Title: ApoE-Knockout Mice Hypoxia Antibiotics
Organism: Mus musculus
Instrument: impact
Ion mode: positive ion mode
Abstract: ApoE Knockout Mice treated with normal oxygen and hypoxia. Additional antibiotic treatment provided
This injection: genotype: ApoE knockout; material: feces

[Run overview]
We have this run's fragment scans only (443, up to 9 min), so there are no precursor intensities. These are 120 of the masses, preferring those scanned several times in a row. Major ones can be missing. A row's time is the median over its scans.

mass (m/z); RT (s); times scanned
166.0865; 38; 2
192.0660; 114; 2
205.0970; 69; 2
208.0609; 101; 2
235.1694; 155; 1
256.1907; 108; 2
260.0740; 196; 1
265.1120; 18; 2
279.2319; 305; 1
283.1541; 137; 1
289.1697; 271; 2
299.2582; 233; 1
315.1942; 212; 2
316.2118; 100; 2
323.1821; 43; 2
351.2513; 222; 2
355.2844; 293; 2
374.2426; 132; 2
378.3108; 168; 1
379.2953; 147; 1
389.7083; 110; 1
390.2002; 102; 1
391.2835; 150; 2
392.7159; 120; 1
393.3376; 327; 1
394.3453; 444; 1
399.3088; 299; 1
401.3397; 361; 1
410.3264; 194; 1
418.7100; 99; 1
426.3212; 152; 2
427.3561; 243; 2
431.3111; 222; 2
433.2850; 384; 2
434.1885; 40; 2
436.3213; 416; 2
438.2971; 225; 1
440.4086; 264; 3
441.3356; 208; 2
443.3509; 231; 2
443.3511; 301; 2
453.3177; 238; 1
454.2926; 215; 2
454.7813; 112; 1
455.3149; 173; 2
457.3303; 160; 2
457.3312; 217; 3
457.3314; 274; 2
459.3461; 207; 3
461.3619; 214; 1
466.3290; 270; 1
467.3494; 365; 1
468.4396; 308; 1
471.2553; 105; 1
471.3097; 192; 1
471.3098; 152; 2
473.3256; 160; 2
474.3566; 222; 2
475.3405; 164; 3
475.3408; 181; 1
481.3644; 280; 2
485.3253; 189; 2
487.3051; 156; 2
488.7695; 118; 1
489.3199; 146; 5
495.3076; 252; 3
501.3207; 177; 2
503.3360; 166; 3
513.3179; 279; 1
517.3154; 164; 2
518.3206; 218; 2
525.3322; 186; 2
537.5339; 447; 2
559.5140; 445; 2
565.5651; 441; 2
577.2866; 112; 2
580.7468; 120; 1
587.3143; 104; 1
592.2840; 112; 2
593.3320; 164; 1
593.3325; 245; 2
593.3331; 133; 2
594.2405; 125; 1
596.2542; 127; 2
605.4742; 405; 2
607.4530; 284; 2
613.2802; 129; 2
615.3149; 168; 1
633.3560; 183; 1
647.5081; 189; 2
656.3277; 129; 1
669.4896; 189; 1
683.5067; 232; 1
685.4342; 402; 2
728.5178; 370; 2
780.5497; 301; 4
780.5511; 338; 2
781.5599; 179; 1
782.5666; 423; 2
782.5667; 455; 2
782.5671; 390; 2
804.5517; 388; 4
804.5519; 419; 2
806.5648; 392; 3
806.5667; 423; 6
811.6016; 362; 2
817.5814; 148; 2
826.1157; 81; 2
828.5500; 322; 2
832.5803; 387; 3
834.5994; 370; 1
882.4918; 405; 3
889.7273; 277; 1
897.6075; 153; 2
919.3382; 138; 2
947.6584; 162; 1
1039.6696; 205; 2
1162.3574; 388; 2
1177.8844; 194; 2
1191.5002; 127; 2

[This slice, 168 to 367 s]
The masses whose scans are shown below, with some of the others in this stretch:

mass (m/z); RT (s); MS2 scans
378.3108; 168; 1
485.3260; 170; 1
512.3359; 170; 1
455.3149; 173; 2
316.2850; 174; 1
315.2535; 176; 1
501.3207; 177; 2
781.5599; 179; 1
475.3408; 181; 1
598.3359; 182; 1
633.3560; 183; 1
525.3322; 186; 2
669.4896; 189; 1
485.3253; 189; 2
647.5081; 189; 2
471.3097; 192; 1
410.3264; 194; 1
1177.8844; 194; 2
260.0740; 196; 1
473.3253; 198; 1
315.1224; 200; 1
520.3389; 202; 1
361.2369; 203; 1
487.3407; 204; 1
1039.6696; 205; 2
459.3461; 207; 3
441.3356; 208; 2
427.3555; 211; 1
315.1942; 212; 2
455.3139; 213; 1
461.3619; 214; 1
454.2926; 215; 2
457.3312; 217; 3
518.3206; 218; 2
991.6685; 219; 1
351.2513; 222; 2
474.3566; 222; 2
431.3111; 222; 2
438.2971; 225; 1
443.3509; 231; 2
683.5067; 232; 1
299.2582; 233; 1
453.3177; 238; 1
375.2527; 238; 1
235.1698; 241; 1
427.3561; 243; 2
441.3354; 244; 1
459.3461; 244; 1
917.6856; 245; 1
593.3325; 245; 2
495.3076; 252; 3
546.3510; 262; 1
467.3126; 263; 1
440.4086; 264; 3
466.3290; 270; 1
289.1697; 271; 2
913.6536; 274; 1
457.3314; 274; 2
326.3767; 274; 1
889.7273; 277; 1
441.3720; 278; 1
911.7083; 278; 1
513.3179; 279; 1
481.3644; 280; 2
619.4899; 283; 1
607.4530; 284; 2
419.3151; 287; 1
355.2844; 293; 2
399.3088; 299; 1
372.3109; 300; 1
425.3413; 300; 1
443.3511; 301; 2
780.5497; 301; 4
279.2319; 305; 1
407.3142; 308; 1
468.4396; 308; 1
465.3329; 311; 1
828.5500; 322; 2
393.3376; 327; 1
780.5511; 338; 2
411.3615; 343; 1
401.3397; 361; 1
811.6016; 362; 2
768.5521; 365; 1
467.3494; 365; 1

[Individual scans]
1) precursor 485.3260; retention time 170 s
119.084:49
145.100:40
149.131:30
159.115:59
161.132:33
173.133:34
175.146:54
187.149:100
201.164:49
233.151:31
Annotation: The ion is C30H45O5+. This scan alone may not settle the call.

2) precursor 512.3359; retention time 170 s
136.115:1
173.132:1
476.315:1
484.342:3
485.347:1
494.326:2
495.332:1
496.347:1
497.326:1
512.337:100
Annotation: Ion formula probably C31H46NO5+. (p = 0.65).
Peak formulas, by exact mass: 512.337 C31H46NO5+ precursor | 495.332 C31H45NO4+• | 494.326 C31H44NO4+ | 484.342 C30H46NO4+ | 476.315 C31H42NO3+ | 173.132 C13H17+

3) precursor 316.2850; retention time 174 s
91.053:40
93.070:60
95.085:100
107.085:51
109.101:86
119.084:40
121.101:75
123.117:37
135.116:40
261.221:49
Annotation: Ion formula probably C18H38NO3+. (p = 0.66).
Peak formulas, by exact mass: 135.116 C10H15+ | 123.117 C9H15+ | 121.101 C9H13+ | 109.101 C8H13+ | 107.085 C8H11+ | 95.085 C7H11+ | 93.070 C7H9+

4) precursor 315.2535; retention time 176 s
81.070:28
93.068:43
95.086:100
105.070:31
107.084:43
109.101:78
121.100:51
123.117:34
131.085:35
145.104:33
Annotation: Likely formula C18H34O4 ([M+H]+, ion C18H35O4+). (p = 0.83).
Chance of each structure for C18H34O4 [M+H]+: 18-hydroxy-(9,10)-epoxy-octadecanoate, O=C(O)CCCCCCCC1OC1CCCCCCCCO 11% | not listed 89%
Peak formulas, by exact mass: 131.085 C10H11+ | 123.117 C9H15+ | 121.100 C9H13+ | 109.101 C8H13+ | 105.070 C8H9+ | 95.086 C7H11+ | 81.070 C6H9+

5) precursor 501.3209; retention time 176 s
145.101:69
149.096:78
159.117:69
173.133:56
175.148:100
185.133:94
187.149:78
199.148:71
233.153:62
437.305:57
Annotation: The ion is C30H45O6+. (p = 1.00).
Peak formulas, by exact mass: 437.305 C29H41O3+ | 233.153 C15H21O2+ | 199.148 C15H19+ | 187.149 C14H19+ | 185.133 C14H17+ | 175.148 C13H19+ | 173.133 C13H17+ | 159.117 C12H15+ | 149.096 C10H13O+ | 145.101 C11H13+

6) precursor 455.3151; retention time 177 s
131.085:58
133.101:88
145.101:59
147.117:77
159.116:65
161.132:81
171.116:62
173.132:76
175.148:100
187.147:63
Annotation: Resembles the [M+H]+ spectrum of Dumortierigenin (CC1(C)CC(O)C23CC(OC2=O)C2(C)C(=CCC4C5(C)CCC(O)C(C)(C)C5CCC42C)C3C1, m/z 471.3469); the precursor differs by -CH4. Ion C29H43O4+, neutral C29H42O4. The formula is firmer than the structure.
Peak formulas, by exact mass: 187.147 C14H19+ | 175.148 C13H19+ | 173.132 C13H17+ | 171.116 C13H15+ | 161.132 C12H17+ | 159.116 C12H15+ | 147.117 C11H15+ | 145.101 C11H13+ | 133.101 C10H13+ | 131.085 C10H11+

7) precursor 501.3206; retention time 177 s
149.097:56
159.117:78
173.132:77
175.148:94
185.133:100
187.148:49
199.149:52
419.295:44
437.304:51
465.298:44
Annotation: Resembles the [M+H]+ spectrum of ilexgeninA (CC1CCC2(C(=O)O)CCC3(C)C(=CCC4C5(C)CCC(O)C(C)(C(=O)O)C5CCC43C)C2C1(C)O, m/z 503.3367); the precursor differs by -H2. Likely C30H44O6, observed as [M+H]+. Treat the relationship as a lead only.
Peak formulas, by exact mass: 465.298 C30H41O4+ | 437.304 C29H41O3+ | 419.295 C29H39O2+ | 199.149 C15H19+ | 187.148 C14H19+ | 185.133 C14H17+ | 175.148 C13H19+ | 173.132 C13H17+ | 159.117 C12H15+

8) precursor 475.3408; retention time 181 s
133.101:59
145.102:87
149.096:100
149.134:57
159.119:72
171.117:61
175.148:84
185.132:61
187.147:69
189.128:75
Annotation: The ion is C29H47O5+. (p = 0.94).
Peak formulas, by exact mass: 187.147 C14H19+ | 185.132 C14H17+ | 175.148 C13H19+ | 171.117 C13H15+ | 149.096 C10H13O+ | 133.101 C10H13+

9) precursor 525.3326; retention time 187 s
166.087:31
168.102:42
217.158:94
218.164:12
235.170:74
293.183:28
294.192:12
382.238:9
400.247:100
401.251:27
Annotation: Small ions: 166.087 C9H12NO2+.

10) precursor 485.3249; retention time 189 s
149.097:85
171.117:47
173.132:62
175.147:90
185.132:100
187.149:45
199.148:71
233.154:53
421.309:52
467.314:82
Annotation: Likely formula C30H44O5 ([M+H]+, ion C30H45O5+). (p = 0.91). Class: Prenol lipids.
Peak formulas, by exact mass: 467.314 C30H43O4+ | 421.309 C29H41O2+ | 233.154 C15H21O2+ | 199.148 C15H19+ | 185.132 C14H17+ | 175.147 C13H19+ | 173.132 C13H17+ | 171.117 C13H15+

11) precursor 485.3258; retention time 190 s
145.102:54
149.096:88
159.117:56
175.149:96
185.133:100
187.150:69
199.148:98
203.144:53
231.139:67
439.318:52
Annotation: Likely formula C30H44O5 ([M+H]+, ion C30H45O5+). (p = 0.92). Class: Prenol lipids.
Peak formulas, by exact mass: 231.139 C15H19O2+ | 203.144 C14H19O+ | 199.148 C15H19+ | 185.133 C14H17+ | 159.117 C12H15+ | 149.096 C10H13O+ | 145.102 C11H13+

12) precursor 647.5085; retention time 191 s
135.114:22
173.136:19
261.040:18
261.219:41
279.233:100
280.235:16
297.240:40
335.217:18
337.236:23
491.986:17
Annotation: Ion formula probably C36H71O9+. This scan alone may not settle the call.

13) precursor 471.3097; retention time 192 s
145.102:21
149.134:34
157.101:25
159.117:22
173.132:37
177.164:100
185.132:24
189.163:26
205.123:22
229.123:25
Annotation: The ion is C29H43O5+. (p = 0.91).
Peak formulas, by exact mass: 205.123 C13H17O2+ | 189.163 C14H21+ | 185.132 C14H17+ | 177.164 C13H21+ | 173.132 C13H17+ | 159.117 C12H15+ | 157.101 C12H13+

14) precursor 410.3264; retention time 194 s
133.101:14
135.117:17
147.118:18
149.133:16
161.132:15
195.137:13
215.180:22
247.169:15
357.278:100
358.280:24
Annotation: [M+NH4]+ of C24H40O4: ChenoDeoxyCholic acid, CC(CCC(=O)O)C1CCC2C3C(O)CC4CC(O)CCC4(C)C3CCC12C, or an isomer much like it. (p = 0.90). Class: Steroids and steroid derivatives.
Peak formulas, by exact mass: 357.278 C24H37O2+ | 215.180 C16H23+ | 195.137 C12H19O2+ | 161.132 C12H17+ | 149.133 C11H17+ | 147.118 C11H15+ | 135.117 C10H15+ | 133.101 C10H13+

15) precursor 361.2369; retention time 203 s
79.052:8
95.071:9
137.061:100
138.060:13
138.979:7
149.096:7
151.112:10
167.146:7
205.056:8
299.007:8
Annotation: The ion is C22H33O4+. (p = 0.90).
Peak formulas, by exact mass: 151.112 C10H15O+ | 149.096 C10H13O+ | 137.061 C8H9O2+

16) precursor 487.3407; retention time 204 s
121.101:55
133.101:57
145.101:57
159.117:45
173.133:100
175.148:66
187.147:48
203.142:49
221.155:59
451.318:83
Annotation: The ion is C30H47O5+. (p = 1.00).
Peak formulas, by exact mass: 203.142 C14H19O+ | 187.147 C14H19+ | 175.148 C13H19+ | 173.133 C13H17+ | 159.117 C12H15+ | 145.101 C11H13+ | 133.101 C10H13+ | 121.101 C9H13+

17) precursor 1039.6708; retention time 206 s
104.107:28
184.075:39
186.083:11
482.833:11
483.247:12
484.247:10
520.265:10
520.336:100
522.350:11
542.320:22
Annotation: Ion formula probably C52H101N2O14P2+. This scan alone may not settle the call. Much of the strong signal is not assigned to this ion.

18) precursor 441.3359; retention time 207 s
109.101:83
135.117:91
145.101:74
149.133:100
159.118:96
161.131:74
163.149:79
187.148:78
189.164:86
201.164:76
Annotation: The ion is C29H45O3+. (p = 1.00).
Peak formulas, by exact mass: 201.164 C15H21+ | 189.164 C14H21+ | 187.148 C14H19+ | 163.149 C12H19+ | 149.133 C11H17+ | 145.101 C11H13+ | 135.117 C10H15+ | 109.101 C8H13+

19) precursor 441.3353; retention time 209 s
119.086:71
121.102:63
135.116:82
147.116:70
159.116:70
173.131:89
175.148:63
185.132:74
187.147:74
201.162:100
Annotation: The ion is C29H45O3+. (p = 0.99).
Peak formulas, by exact mass: 201.162 C15H21+ | 187.147 C14H19+ | 185.132 C14H17+ | 175.148 C13H19+ | 159.116 C12H15+ | 147.116 C11H15+ | 121.102 C9H13+ | 119.086 C9H11+

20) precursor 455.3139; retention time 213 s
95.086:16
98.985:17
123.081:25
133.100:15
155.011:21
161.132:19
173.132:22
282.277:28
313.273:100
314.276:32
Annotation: Small ions: 173.132 C13H17+, 161.132 C12H17+, 133.100 C10H13+, 123.081 C8H11O+, 95.086 C7H11+.

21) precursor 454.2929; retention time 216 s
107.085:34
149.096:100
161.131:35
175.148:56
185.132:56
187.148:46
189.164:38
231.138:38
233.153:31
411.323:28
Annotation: Likely the lipid PE O-16:0 (C21H44NO7P, [M+H]+). This scan alone may not settle the call. (p = 0.78).
Peak formulas, by exact mass: 233.153 C15H21O2+ | 231.138 C15H19O2+ | 189.164 C14H21+ | 187.148 C14H19+ | 185.132 C14H17+ | 175.148 C13H19+ | 149.096 C10H13O+ | 107.085 C8H11+

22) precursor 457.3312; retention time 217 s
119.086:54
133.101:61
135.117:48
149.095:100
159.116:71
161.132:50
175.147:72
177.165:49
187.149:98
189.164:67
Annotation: Likely formula C29H44O4 ([M+H]+, ion C29H45O4+). (p = 0.83).
Chance of each structure for C29H44O4 [M+H]+: 30-Norhederagenin, C=C1CCC2(C(=O)O)CCC3(C)C(=CCC4C5(C)CCC(O)C(C)(CO)C5CCC43C)C2C1 11% | CC(C)=CCCC1=C2C(CC3(C)C2CC(O)C2C4(C)CCC(O)C(C)C4CCC23C)OC1=O 4% | not listed 85%
Peak formulas, by exact mass: 189.164 C14H21+ | 175.147 C13H19+ | 161.132 C12H17+ | 159.116 C12H15+ | 149.095 C10H13O+ | 135.117 C10H15+ | 133.101 C10H13+ | 119.086 C9H11+

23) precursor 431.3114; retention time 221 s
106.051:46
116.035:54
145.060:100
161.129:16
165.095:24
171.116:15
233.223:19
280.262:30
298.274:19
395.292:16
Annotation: Tentatively N-3-hydroxy-13-methyl-hexadecanoyl glycyl-serine, CC(C)CCCCCCCCCCCC(O)CC(=O)NCC(=O)NC(CO)C(=O)O or a related isomer (C22H42N2O6, [M+H]+). (p = 0.55). Class: Carboxylic acids and derivatives. This scan alone may not settle the call.
Peak formulas, by exact mass: 395.292 C22H39N2O4+ | 298.274 C18H36NO2+ | 280.262 C18H34NO+ | 233.223 C12H29N2O2+ | 171.116 C13H15+ | 161.129 C7H17N2O2+ | 145.060 C5H9N2O3+ | 116.035 C4H6NO3+

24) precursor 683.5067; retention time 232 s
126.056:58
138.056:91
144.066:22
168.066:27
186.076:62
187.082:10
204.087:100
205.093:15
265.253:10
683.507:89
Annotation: Small ions: 126.056 C6H8NO2+.

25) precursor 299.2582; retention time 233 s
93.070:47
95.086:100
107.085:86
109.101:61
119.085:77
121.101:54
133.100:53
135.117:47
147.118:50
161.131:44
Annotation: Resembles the [M+H]+ spectrum of 11-deoxy Prostaglandin F1-beta (CCCCCC(O)C=CC1CCC(O)C1CCCCCCC(=O)O, m/z 341.2686); the precursor differs by -C2H2O. That gives C18H34O3 ([M+H]+). The formula is firmer than the structure.
Peak formulas, by exact mass: 135.117 C10H15+ | 121.101 C9H13+ | 119.085 C9H11+ | 109.101 C8H13+ | 107.085 C8H11+ | 95.086 C7H11+ | 93.070 C7H9+

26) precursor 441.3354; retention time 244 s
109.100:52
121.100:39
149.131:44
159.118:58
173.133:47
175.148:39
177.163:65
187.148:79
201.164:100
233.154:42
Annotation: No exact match. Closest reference: arjunic acid, CC1(C)CCC2(C(=O)O)CCC3(C)C(=CCC4C5(C)CC(O)C(O)C(C)(C)C5CCC43C)C2C1O ([M+H-H2O]+ 471.3469), shifted by -30.0106 (-CH2O). Ion formula C29H45O3+. Treat the relationship as a lead only.
Peak formulas, by exact mass: 201.164 C15H21+ | 187.148 C14H19+ | 177.163 C13H21+ | 175.148 C13H19+ | 149.131 C11H17+ | 121.100 C9H13+ | 109.100 C8H13+

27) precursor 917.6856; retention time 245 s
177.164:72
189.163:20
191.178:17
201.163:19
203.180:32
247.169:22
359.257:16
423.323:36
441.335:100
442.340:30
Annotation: The ion is C58H93O8+. (p = 0.94).
Peak formulas, by exact mass: 441.335 C29H45O3+ | 423.323 C29H43O2+ | 359.257 C23H35O3+ | 247.169 C16H23O2+ | 203.180 C15H23+ | 201.163 C15H21+ | 191.178 C14H23+ | 189.163 C14H21+ | 177.164 C13H21+

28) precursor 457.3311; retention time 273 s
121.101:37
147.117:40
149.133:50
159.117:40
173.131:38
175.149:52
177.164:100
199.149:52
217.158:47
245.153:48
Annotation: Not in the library, but it fragments like Betulonic acid (C=C(C)C1CCC2(C(=O)O)CCC3(C)C(CCC4C5(C)CCC(=O)C(C)(C)C5CCC43C)C12) offset by +1.9793 = +O -CH2. Formula C29H44O4, [M+H]+. Treat the relationship as a lead only.
Peak formulas, by exact mass: 217.158 C15H21O+ | 199.149 C15H19+ | 177.164 C13H21+ | 175.149 C13H19+ | 159.117 C12H15+ | 149.133 C11H17+ | 147.117 C11H15+ | 121.101 C9H13+

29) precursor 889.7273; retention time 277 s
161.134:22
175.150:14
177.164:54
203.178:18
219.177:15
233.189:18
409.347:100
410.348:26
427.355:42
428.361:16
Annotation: The ion is C58H97O6+. (p = 0.98).
Peak formulas, by exact mass: 427.355 C29H47O2+ | 409.347 C29H45O+ | 233.189 C16H25O+ | 203.178 C15H23+ | 177.164 C13H21+

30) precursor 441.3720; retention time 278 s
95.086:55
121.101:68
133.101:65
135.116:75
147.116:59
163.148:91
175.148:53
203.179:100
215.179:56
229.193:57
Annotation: The ion is C30H49O2+. (p = 1.00). Class: Prenol lipids.
Peak formulas, by exact mass: 215.179 C16H23+ | 203.179 C15H23+ | 175.148 C13H19+ | 163.148 C12H19+ | 147.116 C11H15+ | 135.116 C10H15+ | 133.101 C10H13+ | 121.101 C9H13+ | 95.086 C7H11+

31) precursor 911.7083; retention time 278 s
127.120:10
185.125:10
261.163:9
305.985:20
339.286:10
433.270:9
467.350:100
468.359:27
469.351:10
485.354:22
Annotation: Ion formula probably C58H96NaO6+. (p = 0.57). Class: Glycerolipids.
Peak formulas, by exact mass: 468.359 C31H48O3+• | 433.270 C27H38NaO3+ | 339.286 C19H40NaO3+ | 261.163 C20H21+

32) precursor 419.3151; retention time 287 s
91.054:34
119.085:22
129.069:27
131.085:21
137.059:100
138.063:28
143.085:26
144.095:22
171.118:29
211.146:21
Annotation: The ion is C26H43O4+. (p = 0.97).
Chance of each structure for C26H42O4 [M+H]+: Maxacalcitol, C=C1C(=CC=C2CCCC3(C)C2CCC3C(C)OCCC(C)(C)O)CC(O)CC1O 22% | not listed 78%
Peak formulas, by exact mass: 171.118 C13H15+ | 143.085 C11H11+ | 137.059 C8H9O2+ | 131.085 C10H11+ | 129.069 C10H9+ | 119.085 C9H11+ | 91.054 C7H7+

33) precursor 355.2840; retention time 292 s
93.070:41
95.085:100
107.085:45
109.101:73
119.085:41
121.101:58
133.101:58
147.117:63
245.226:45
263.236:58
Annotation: Likely formula C21H38O4 ([M+H]+, ion C21H39O4+). (p = 0.98). Class: Fatty Acyls.
Peak formulas, by exact mass: 263.236 C18H31O+ | 245.226 C18H29+ | 147.117 C11H15+ | 133.101 C10H13+ | 121.101 C9H13+ | 119.085 C9H11+ | 109.101 C8H13+ | 107.085 C8H11+ | 95.085 C7H11+ | 93.070 C7H9+

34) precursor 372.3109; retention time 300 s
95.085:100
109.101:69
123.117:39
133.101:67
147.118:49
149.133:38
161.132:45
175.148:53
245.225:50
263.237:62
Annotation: [M+NH4]+ of C21H38O4. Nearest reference: MG 18:2; the fit is partial. The chain is known only by its carbons and double bonds. Class: monoacylglycerol.
Peak formulas, by exact mass: 263.237 C18H31O+ | 245.225 C18H29+ | 175.148 C13H19+ | 161.132 C12H17+ | 149.133 C11H17+ | 147.118 C11H15+ | 133.101 C10H13+ | 123.117 C9H15+ | 109.101 C8H13+ | 95.085 C7H11+

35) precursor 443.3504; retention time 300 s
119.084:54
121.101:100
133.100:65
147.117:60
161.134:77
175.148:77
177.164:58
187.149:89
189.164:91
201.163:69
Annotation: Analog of Soyaspongenol C (CC1(C)C=CC2(C)CCC3(C)C(=CCC4C5(C)CCC(O)C(C)(CO)C5CCC43C)C2C1); mass difference +1.9793, +O -CH2. Formula C29H46O3, [M+H]+. The scaffold is a hypothesis.
Peak formulas, by exact mass: 201.163 C15H21+ | 189.164 C14H21+ | 187.149 C14H19+ | 177.164 C13H21+ | 175.148 C13H19+ | 147.117 C11H15+ | 133.100 C10H13+ | 121.101 C9H13+

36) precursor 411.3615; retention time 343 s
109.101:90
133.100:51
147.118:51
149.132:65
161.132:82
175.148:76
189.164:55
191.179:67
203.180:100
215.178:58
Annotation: Likely formula C29H46O ([M+H]+, ion C29H47O+). (p = 0.83). Class: Prenol lipids.
Chance of each structure for C29H46O [M+H]+: CC1(C)CCC2CCC3(C)C(=CCC4C5(C)CCC(=O)C(C)(C)C5CCC43C)C2C1 29% | CC1CCC2(C)CCC3(C)C(=CCC4C5(C)CCC(=O)C(C)C5CCC43C)C2C1C 3% | not listed 68%
Peak formulas, by exact mass: 215.178 C16H23+ | 203.180 C15H23+ | 191.179 C14H23+ | 189.164 C14H21+ | 175.148 C13H19+ | 161.132 C12H17+ | 149.132 C11H17+ | 147.118 C11H15+ | 133.100 C10H13+ | 109.101 C8H13+

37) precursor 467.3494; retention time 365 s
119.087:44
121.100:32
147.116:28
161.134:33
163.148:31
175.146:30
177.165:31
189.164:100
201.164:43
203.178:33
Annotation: Ion formula probably C29H48NaO3+. This ion alone may not settle the call. (p = 0.67).
Peak formulas, by exact mass: 203.178 C15H23+ | 201.164 C15H21+ | 189.164 C14H21+ | 163.148 C12H19+ | 147.116 C11H15+

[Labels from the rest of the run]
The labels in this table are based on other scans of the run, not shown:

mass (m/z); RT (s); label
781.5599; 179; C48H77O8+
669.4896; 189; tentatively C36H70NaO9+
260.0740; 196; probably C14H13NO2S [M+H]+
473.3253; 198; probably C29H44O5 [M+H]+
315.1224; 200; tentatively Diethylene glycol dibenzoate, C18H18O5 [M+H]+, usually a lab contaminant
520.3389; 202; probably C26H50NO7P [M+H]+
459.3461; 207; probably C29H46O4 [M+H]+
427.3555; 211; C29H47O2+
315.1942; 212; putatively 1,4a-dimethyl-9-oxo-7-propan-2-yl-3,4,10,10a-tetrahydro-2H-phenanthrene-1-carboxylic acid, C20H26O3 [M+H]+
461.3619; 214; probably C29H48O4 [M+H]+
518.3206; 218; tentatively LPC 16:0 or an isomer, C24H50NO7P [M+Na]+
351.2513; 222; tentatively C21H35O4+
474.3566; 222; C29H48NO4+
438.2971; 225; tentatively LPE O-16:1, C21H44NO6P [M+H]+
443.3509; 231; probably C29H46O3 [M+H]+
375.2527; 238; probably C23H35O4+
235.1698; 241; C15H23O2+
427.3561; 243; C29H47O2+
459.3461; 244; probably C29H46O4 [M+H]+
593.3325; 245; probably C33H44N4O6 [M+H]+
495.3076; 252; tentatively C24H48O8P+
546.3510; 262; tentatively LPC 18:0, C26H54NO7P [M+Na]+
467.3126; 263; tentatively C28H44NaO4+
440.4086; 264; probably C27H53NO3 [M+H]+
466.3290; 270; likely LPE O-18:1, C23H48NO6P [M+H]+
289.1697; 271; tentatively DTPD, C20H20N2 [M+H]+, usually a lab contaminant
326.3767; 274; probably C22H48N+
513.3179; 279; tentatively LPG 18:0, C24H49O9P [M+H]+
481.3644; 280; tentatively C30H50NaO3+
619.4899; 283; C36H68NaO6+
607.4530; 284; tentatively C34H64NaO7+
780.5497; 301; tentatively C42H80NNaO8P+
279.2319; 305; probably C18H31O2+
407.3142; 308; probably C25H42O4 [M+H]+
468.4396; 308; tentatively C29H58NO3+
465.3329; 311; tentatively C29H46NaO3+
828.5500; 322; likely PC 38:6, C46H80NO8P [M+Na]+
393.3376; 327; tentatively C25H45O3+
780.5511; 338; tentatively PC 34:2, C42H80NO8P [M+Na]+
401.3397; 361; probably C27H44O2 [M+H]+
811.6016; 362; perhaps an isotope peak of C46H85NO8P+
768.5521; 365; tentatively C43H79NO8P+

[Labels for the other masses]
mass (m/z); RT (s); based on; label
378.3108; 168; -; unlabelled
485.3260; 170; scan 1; probably C30H45O5+
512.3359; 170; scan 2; tentatively C31H46NO5+
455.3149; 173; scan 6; probably C29H42O4 [M+H]+
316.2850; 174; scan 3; tentatively C18H38NO3+
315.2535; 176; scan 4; probably C18H34O4 [M+H]+
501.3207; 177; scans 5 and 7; probably C30H44O6 [M+H]+
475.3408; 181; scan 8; C29H47O5+
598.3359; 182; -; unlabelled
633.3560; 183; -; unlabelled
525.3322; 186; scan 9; unlabelled
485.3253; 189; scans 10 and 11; probably C30H44O5 [M+H]+
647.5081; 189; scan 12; tentatively C36H71O9+
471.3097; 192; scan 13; C29H43O5+
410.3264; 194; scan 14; ChenoDeoxyCholic acid or an isomer, C24H40O4 [M+NH4]+
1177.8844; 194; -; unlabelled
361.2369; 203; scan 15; C22H33O4+
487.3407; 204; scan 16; C30H47O5+
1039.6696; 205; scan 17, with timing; probably [2M+H]+ of the molecule that gives 520.3389 (C26H50NO7P)
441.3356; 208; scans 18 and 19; C29H45O3+
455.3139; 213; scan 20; unlabelled
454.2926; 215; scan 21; likely PE O-16:0, C21H44NO7P [M+H]+
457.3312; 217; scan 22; probably C29H44O4 [M+H]+
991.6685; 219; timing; probably [2M+H]+ of the molecule that gives 518.3206 (tentatively LPC 16:0 or an isomer)
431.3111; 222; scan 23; tentatively N-3-hydroxy-13-methyl-hexadecanoyl glycyl-serine or an isomer, C22H42N2O6 [M+H]+
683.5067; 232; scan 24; unlabelled
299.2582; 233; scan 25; probably C18H34O3 [M+H]+
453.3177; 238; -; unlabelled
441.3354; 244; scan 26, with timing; probably [M+H-H2O]+ of the molecule that gives 459.3461 (C29H46O4)
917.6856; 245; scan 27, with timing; probably [2M+H]+ of the molecule that gives 459.3461 (C29H46O4)
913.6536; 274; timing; probably [2M+H]+ of the molecule that gives 457.3314 (C29H44O4)
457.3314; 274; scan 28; probably C29H44O4 [M+H]+
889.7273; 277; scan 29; C58H97O6+
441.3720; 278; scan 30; C30H49O2+
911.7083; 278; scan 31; tentatively C58H96NaO6+
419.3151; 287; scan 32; C26H43O4+
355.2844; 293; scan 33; probably C21H38O4 [M+H]+
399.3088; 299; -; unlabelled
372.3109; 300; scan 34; tentatively MG 18:2 or an isomer, C21H38O4 [M+NH4]+
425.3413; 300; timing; probably [M+H-H2O]+ of the molecule that gives 443.3511 (C29H46O3)
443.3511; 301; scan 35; probably C29H46O3 [M+H]+
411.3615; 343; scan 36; probably C29H46O [M+H]+
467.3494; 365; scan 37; tentatively C29H48NaO3+

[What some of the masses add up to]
- At 202 s, 2 masses probably come from one molecule, C26H50NO7P: 520.3389 [M+H]+ and 1039.6696 [2M+H]+.
- At 218 s, 2 masses probably come from one molecule, tentatively LPC 16:0 or an isomer (C24H50NO7P): 518.3206 [M+Na]+ and 991.6685 [2M+H]+.
- At 244 s, 3 masses probably come from one molecule, C29H46O4: 459.3461 [M+H]+, 441.3354 [M+H-H2O]+ and 917.6856 [2M+H]+.
- At 274 s, 2 masses probably come from one molecule, C29H44O4: 457.3314 [M+H]+ and 913.6536 [2M+H]+.
- At 301 s, 2 masses probably come from one molecule, C29H46O3: 443.3511 [M+H]+ and 425.3413 [M+H-H2O]+.